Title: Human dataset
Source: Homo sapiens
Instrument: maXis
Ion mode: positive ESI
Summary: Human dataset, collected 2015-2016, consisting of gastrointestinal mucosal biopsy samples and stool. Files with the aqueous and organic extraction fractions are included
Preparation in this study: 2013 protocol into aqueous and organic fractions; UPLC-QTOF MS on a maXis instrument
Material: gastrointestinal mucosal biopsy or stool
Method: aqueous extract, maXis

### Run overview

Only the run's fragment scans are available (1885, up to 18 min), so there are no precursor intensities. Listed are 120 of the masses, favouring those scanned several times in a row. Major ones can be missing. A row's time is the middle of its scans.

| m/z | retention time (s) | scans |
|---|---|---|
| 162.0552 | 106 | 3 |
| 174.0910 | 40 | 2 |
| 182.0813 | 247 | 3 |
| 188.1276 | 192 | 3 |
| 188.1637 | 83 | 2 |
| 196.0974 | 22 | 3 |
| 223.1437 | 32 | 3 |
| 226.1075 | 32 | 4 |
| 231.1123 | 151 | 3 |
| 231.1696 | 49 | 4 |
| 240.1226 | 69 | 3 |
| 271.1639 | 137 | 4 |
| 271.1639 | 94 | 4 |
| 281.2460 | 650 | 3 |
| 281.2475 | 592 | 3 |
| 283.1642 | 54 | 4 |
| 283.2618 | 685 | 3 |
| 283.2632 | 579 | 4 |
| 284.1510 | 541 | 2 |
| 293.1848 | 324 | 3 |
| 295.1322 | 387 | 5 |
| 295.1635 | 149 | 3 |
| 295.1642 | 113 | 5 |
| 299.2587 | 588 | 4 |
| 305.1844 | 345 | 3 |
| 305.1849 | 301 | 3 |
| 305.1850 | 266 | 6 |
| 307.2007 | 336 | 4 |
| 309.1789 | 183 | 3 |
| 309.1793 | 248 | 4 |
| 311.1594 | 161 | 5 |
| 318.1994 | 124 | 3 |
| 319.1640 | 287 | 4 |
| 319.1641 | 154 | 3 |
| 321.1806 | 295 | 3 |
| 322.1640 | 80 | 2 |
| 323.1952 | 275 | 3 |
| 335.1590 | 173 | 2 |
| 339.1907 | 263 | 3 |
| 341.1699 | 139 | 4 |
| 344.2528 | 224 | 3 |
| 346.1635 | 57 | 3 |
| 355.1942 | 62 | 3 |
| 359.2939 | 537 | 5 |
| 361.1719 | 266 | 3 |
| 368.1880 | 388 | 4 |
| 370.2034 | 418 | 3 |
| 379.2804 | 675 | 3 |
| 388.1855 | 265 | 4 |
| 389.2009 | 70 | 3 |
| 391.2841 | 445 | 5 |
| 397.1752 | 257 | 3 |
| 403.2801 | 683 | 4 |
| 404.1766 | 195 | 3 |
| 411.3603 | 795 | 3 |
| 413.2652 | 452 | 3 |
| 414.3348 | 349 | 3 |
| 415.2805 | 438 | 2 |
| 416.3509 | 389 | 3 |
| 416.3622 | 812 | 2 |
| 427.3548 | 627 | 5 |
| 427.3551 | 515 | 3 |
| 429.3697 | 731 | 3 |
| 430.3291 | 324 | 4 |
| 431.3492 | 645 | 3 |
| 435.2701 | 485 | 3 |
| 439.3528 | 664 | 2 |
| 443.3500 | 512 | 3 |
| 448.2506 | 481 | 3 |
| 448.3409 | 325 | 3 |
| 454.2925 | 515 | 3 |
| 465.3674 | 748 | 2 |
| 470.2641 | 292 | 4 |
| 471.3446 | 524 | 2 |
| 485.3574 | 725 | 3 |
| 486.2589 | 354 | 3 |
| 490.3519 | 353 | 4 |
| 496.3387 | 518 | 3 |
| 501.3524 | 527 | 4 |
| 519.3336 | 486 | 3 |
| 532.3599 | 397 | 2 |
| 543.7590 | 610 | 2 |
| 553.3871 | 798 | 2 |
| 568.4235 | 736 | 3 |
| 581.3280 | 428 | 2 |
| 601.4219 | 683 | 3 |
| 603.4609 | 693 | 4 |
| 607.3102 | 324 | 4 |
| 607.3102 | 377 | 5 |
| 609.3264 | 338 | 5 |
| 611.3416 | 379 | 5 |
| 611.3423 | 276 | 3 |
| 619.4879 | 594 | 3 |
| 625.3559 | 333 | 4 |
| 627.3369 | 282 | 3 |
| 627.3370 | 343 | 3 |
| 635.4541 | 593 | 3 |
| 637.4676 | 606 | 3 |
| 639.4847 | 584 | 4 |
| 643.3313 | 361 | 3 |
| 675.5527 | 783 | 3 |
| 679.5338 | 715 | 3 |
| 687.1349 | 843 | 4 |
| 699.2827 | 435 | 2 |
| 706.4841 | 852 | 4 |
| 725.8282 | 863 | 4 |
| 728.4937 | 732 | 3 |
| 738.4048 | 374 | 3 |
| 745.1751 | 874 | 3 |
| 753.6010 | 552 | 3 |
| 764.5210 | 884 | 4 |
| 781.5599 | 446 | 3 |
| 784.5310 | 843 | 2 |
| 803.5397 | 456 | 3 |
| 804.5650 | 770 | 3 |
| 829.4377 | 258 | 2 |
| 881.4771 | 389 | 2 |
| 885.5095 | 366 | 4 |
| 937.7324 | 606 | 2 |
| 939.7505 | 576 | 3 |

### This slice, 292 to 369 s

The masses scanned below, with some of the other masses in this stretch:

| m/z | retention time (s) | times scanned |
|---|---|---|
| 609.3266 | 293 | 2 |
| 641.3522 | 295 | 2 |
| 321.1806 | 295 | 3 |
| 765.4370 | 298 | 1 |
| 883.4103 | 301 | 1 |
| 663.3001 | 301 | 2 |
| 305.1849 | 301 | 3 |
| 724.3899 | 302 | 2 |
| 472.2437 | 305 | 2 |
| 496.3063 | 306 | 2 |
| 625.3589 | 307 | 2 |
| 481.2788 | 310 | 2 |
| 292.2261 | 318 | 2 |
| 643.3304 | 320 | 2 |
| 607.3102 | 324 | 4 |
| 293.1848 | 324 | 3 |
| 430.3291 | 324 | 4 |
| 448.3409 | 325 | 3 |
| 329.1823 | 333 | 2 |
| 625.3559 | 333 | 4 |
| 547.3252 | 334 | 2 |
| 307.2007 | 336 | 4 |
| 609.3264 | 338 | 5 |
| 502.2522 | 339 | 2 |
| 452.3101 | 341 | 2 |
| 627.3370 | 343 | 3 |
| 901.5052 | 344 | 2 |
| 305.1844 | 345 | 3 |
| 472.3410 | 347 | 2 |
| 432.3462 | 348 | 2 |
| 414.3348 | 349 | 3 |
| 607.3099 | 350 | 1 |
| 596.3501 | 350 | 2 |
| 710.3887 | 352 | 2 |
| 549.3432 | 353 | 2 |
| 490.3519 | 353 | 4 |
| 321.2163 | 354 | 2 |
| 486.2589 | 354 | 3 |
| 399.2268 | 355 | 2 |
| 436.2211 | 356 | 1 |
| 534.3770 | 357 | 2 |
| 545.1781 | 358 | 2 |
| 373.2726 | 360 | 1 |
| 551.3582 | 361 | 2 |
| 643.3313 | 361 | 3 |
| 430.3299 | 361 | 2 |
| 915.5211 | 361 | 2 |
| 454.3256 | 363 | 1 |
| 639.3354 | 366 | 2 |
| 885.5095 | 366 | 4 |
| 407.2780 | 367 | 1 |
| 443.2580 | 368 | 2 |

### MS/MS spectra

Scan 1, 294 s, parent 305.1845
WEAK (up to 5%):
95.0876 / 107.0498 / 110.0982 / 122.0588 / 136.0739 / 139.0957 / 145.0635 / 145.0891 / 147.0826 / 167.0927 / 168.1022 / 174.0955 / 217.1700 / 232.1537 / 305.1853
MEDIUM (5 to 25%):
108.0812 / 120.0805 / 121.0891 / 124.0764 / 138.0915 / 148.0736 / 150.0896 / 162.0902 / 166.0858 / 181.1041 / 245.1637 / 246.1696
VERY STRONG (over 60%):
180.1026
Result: The ion is C17H25N2O3+. (p = 0.98).
Peaks: 305.1853 C17H25N2O3+ (precursor); 245.1637 C15H21N2O+ loss of C2H4O2; 180.1026 C10H14NO2+; 168.1022 C9H14NO2+; 166.0858 C9H12NO2+; 138.0915 C8H12NO+; 124.0764 C7H10NO+; 120.0805 C8H10N+; 108.0812 C7H10N+; 107.0498 C7H7O+

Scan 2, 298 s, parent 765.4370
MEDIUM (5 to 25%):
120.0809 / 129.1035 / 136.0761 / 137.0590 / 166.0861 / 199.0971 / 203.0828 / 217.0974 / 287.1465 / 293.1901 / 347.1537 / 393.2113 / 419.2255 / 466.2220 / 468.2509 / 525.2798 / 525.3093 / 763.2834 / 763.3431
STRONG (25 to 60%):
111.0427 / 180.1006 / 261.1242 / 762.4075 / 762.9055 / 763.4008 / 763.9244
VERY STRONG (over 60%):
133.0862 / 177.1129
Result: Small ions: 136.0761 C8H10NO+, 133.0862 C6H13O3+, 120.0809 C8H10N+. Commonly read as 136.0761 (tyrosine immonium), 133.0862 (polyethylene glycol unit), 120.0809 (phenylalanine immonium), though other structures fit. No confident formula. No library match.

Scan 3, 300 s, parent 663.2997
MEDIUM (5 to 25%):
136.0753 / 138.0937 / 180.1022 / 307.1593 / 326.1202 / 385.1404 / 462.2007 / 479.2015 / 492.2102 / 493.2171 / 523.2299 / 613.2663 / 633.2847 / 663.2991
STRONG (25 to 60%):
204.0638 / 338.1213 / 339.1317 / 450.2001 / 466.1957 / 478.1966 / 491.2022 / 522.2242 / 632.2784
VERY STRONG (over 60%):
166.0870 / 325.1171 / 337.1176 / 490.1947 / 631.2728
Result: Ion C35H43N4O9+, likely [M+H]+ of C35H42N4O9; structure open. (p = 0.95). Likely class: Tetrapyrroles and derivatives.
Chance of each structure for C35H42N4O9 [M+H]+: COC(=O)C1C(=O)c2c([nH]c(Cc3[nH]c(C=O)c(C)c3CCO)c2C)C1c1[nH]c(CC2NC(=O)C(CCO)=C2C)c(C)c1CCC(=O)O (in silico) (0.22); other (0.78)
Peaks: 663.2991 C35H43N4O9+ (precursor); 631.2728 C34H39N4O8+ loss of CH4O; 613.2663 C34H37N4O7+; 493.2171 C24H33N2O9+; 491.2022 C24H31N2O9+; 479.2015 C23H31N2O9+; 478.1966 C26H28N3O6+; 466.1957 C25H28N3O6+; 462.2007 C26H28N3O5+; 385.1404 C20H21N2O6+; 337.1176 C19H17N2O4+; 325.1171 C18H17N2O4+; 307.1593 C11H23N4O6+; 180.1022 C10H14NO2+; 166.0870 C9H12NO2+; 136.0753 C8H10NO+

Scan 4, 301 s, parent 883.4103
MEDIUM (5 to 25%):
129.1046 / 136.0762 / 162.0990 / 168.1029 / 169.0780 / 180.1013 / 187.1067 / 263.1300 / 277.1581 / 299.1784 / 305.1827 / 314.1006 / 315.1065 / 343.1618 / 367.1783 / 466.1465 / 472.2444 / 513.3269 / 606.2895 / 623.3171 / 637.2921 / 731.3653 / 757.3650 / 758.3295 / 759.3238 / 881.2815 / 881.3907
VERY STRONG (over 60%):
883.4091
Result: Small ions: 168.1029 C9H14NO2+, 136.0762 C8H10NO+. Commonly read as 136.0762 (tyrosine immonium), though other structures fit. No confident formula. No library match.

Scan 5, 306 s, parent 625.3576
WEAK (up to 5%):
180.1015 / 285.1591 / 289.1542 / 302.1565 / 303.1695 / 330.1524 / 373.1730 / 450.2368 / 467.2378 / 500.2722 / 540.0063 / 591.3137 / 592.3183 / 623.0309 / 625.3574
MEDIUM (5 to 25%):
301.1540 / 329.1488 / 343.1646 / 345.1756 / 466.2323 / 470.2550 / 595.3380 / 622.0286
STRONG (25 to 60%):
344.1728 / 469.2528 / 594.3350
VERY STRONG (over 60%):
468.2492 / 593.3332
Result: Ion C34H49N4O7+, likely [M+H]+ of C34H48N4O7; structure open. (p = 0.94). Likely class: Tetrapyrroles and derivatives.
Peaks: 625.3574 C34H49N4O7+ (precursor); 593.3332 C33H45N4O6+ loss of CH4O; 468.2492 C26H34N3O5+; 466.2323 C26H32N3O5+; 344.1728 C19H24N2O4+•; 343.1646 C19H23N2O4+; 329.1488 C18H21N2O4+; 301.1540 C17H21N2O3+

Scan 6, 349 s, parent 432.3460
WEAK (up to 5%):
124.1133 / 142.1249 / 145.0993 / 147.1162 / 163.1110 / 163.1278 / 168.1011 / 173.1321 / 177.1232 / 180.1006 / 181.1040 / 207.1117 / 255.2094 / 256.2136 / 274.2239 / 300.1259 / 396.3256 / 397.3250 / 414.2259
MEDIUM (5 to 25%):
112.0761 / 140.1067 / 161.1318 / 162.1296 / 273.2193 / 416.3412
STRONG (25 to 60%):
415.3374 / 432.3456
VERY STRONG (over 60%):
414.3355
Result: Mass differences fit H2O to 414.3355. Small ions: 161.1318 C12H17+, 112.0761 C6H10NO+. No confident formula. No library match.

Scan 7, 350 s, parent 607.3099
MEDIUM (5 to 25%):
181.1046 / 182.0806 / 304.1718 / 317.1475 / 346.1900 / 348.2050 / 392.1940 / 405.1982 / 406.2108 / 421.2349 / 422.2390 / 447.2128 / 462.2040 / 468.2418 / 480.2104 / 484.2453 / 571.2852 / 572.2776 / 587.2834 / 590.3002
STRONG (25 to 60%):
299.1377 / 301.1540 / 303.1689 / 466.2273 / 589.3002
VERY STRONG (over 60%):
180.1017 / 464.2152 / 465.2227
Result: Ion C33H43N4O7+, likely [M+H]+ of C33H42N4O7; structure open. (p = 0.91). Likely class: Tetrapyrroles and derivatives.
Peaks: 589.3002 C33H41N4O6+ loss of H2O; 572.2776 C33H38N3O6+ loss of H2O + NH3; 480.2104 C26H30N3O6+; 464.2152 C26H30N3O5+; 447.2128 C23H31N2O7+; 406.2108 C24H28N3O3+; 392.1940 C20H28N2O6+•; 346.1900 C22H24N3O+; 303.1689 C17H23N2O3+; 301.1540 C17H21N2O3+; 299.1377 C17H19N2O3+; 182.0806 C9H12NO3+; 180.1017 C10H14NO2+

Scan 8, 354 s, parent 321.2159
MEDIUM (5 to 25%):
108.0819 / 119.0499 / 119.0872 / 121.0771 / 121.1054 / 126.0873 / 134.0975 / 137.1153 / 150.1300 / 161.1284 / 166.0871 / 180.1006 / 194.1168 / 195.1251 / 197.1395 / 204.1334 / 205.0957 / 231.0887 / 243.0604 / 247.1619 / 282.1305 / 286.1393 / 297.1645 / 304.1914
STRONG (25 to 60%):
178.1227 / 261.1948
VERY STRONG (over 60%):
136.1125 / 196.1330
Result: Best ion formula, uncertain: C18H29N2O3+. (p = 0.61).
Peaks: 304.1914 C18H26NO3+ loss of NH3; 261.1948 C16H25N2O+ loss of C2H4O2; 196.1330 C11H18NO2+; 195.1251 C11H17NO2+•; 194.1168 C11H16NO2+; 178.1227 C11H16NO+; 166.0871 C9H12NO2+; 161.1284 C7H17N2O2+; 136.1125 C9H14N+; 134.0975 C9H12N+; 121.0771 C7H9N2+; 119.0499 C8H7O+

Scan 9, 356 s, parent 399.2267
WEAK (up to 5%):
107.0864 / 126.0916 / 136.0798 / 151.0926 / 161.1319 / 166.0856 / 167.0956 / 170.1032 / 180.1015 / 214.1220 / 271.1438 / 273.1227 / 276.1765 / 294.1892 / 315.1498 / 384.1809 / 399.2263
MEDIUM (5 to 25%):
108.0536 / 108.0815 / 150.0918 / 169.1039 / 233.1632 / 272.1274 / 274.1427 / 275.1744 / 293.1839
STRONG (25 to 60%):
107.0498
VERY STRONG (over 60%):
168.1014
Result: Ion C23H31N2O4+, likely [M+H]+ of C23H30N2O4; structure open. (p = 0.83).
Peaks: 399.2263 C23H31N2O4+ (precursor); 275.1744 C16H23N2O2+; 274.1427 C16H20NO3+; 272.1274 C16H18NO3+; 214.1220 C14H16NO+; 168.1014 C9H14NO2+; 166.0856 C9H12NO2+; 150.0918 C9H12NO+; 108.0815 C7H10N+; 107.0498 C7H7O+

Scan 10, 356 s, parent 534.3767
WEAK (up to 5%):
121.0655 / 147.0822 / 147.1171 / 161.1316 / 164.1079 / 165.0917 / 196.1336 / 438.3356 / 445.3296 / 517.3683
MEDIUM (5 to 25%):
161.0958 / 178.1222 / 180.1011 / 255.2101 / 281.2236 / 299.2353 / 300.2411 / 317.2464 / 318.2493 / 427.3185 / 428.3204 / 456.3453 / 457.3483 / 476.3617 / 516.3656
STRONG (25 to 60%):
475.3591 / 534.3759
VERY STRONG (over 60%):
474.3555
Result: Ion C31H52NO6+, likely [M+H]+ of C31H51NO6; structure open. (p = 0.73).
Peaks: 534.3759 C31H52NO6+ (precursor); 516.3656 C31H50NO5+ loss of H2O; 474.3555 C29H48NO4+ loss of C2H4O2; 456.3453 C29H46NO3+ loss of C2H6O3; 445.3296 C28H45O4+ loss of C3H7NO2; 427.3185 C28H43O3+; 317.2464 C21H33O2+; 299.2353 C21H31O+; 255.2101 C19H27+; 180.1011 C10H14NO2+; 178.1222 C11H16NO+; 165.0917 C10H13O2+; 164.1079 C10H14NO+; 161.1316 C12H17+; 161.0958 C11H13O+

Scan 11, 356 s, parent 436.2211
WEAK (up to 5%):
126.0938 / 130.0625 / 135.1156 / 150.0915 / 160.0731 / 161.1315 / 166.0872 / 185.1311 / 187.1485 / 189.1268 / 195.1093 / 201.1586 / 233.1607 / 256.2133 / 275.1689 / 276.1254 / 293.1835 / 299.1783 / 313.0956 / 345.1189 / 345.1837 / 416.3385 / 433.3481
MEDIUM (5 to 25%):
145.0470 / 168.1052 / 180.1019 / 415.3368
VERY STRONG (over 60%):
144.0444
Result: Best ion formula, uncertain: C25H30N3O4+. (p = 0.59).
Peaks: 345.1837 C24H25O2+ loss of CH5N3O2; 180.1019 C10H14NO2+; 161.1315 C12H17+; 150.0915 C9H12NO+; 144.0444 C9H6NO+

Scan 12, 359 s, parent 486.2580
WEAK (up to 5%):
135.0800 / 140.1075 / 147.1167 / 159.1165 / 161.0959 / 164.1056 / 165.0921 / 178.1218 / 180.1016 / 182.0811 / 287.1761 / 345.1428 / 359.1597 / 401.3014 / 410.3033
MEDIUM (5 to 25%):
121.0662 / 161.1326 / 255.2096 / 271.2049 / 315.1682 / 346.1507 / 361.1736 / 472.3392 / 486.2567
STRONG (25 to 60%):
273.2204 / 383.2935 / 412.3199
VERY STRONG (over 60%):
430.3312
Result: Best ion formula, uncertain: C26H36N3O6+. A better scan would help confirm this. Much of the strong signal is not assigned to this ion.

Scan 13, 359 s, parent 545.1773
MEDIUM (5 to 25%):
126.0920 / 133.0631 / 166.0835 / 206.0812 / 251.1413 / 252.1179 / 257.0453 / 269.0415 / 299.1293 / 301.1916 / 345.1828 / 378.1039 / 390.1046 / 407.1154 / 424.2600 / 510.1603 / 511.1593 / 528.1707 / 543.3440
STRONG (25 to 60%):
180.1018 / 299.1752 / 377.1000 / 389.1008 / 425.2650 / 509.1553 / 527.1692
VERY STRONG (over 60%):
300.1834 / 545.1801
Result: Mass differences fit H2O to 527.1692. Small ions: 126.0920 C7H12NO+. No confident formula. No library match.

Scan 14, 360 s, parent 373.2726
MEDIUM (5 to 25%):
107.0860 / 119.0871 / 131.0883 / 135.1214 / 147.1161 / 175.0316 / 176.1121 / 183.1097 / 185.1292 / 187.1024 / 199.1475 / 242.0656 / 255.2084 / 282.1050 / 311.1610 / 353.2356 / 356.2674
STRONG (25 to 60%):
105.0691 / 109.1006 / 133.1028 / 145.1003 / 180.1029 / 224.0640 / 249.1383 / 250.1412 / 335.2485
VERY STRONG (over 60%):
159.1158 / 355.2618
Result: The ion is C24H37O3+. Much of the strong signal is not assigned to this ion.

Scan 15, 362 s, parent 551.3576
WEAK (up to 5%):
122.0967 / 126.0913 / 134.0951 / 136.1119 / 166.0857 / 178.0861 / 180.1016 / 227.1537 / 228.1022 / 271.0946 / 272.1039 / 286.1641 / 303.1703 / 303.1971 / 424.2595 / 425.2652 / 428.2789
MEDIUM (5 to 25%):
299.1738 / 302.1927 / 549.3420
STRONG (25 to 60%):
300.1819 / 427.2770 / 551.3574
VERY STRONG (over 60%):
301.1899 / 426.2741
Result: Best ion formula, uncertain: C32H47N4O4+. (p = 0.50).
Peaks: 551.3574 C32H47N4O4+ (precursor); 426.2741 C25H36N3O3+; 424.2595 C25H34N3O3+; 301.1899 C18H25N2O2+; 300.1819 C18H24N2O2+•; 299.1738 C18H23N2O2+

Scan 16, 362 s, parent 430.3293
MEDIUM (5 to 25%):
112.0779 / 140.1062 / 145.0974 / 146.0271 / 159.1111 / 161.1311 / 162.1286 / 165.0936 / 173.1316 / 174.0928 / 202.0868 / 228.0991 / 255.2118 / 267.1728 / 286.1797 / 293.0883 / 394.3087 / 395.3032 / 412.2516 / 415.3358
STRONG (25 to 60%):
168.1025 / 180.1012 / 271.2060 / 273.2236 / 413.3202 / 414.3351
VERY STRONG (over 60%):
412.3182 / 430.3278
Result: Mass differences fit 2 H2O to 394.3087. Small ions: 162.1286 C11H16N+. No confident formula. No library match.

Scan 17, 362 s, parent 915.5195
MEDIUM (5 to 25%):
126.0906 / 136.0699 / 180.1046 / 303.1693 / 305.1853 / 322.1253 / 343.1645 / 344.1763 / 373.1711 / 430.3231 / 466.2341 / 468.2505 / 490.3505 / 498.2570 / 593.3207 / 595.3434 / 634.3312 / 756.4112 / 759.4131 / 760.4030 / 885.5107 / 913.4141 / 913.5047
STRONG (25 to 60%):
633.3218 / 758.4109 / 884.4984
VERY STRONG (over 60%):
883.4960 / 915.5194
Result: Mass differences fit CH2O to 885.5107, CH4O to 883.4960. No confident formula. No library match.

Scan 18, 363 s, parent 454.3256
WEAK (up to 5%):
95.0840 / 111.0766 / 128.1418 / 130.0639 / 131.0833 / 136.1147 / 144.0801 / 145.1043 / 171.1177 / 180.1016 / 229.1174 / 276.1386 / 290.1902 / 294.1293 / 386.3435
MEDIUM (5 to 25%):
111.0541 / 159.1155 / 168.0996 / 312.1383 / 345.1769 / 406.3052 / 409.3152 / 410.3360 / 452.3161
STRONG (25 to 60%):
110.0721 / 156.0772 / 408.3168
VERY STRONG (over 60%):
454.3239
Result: Mass differences fit CO2 to 410.3360. Small ions: 171.1177 C13H15+, 144.0801 C10H10N+. No confident formula. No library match.

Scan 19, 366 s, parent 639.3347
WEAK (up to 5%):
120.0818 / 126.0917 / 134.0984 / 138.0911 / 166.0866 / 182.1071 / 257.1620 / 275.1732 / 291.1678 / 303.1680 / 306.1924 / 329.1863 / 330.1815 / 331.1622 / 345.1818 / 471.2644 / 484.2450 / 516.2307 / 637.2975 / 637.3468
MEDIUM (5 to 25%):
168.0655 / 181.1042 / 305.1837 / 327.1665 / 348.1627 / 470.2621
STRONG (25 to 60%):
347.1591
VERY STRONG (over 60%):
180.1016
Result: Ion C34H47N4O8+, likely [M+H]+ of C34H46N4O8; structure open. (p = 0.76). Likely class: Tetrapyrroles and derivatives.
Peaks: 347.1591 C18H23N2O5+; 327.1665 C14H23N4O5+; 180.1016 C10H14NO2+; 168.0655 C8H10NO3+

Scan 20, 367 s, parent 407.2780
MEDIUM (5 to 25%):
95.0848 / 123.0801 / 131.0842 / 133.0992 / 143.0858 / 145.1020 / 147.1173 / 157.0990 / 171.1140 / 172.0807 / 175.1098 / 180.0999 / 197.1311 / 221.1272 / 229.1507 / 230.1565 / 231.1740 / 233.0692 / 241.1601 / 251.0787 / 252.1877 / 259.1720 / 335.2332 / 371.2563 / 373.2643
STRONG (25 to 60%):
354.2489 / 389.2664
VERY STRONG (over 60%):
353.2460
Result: The ion is C24H39O5+.

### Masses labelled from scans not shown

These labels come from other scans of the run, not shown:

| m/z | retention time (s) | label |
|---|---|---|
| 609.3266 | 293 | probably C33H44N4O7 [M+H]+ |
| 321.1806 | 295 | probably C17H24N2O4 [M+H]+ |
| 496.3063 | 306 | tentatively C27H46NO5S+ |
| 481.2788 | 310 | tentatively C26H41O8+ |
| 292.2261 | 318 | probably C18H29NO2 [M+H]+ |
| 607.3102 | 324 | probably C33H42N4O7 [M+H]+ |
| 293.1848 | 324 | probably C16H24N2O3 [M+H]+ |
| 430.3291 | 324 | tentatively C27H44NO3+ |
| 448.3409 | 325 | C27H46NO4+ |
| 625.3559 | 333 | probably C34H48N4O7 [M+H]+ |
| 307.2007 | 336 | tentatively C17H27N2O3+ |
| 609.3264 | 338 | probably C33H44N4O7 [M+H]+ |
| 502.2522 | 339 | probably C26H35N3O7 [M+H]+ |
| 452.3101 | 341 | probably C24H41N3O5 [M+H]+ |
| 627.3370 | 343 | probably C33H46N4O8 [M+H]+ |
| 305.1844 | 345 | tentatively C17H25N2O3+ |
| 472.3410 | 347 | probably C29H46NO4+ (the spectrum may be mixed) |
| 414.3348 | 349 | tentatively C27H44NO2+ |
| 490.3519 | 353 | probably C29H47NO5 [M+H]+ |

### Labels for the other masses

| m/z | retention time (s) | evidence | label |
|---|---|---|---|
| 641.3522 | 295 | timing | probably [2M+H]+ of the molecule that gives 321.1806 (C17H24N2O4) |
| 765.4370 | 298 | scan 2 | no label |
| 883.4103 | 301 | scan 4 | no label |
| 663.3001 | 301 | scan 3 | probably C35H42N4O9 [M+H]+ |
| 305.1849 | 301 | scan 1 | C17H25N2O3+ |
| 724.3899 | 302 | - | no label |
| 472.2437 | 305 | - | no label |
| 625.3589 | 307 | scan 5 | probably C34H48N4O7 [M+H]+ |
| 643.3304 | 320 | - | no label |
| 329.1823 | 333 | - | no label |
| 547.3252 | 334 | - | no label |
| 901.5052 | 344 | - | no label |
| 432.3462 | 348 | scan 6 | no label |
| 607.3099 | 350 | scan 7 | probably C33H42N4O7 [M+H]+ |
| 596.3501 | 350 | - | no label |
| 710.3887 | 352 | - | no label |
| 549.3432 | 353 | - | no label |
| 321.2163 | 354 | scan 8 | tentatively C18H29N2O3+ |
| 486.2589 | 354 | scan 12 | tentatively C26H36N3O6+ (the spectrum may be mixed) |
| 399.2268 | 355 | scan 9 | probably C23H30N2O4 [M+H]+ |
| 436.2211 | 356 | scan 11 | tentatively C25H30N3O4+ |
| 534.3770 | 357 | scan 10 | probably C31H51NO6 [M+H]+ |
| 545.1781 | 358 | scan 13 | no label |
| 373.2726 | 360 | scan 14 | probably C24H37O3+ (the spectrum may be mixed) |
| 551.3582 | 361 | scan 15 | tentatively C32H47N4O4+ |
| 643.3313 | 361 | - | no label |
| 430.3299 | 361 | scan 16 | no label |
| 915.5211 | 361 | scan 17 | no label |
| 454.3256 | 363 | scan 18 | no label |
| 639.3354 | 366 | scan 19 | probably C34H46N4O8 [M+H]+ |
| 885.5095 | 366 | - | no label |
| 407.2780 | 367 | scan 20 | probably C24H39O5+ |
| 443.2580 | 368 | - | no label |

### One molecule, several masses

- At 295 s, 2 masses probably come from one molecule, C17H24N2O4: 321.1806 [M+H]+ and 641.3522 [2M+H]+.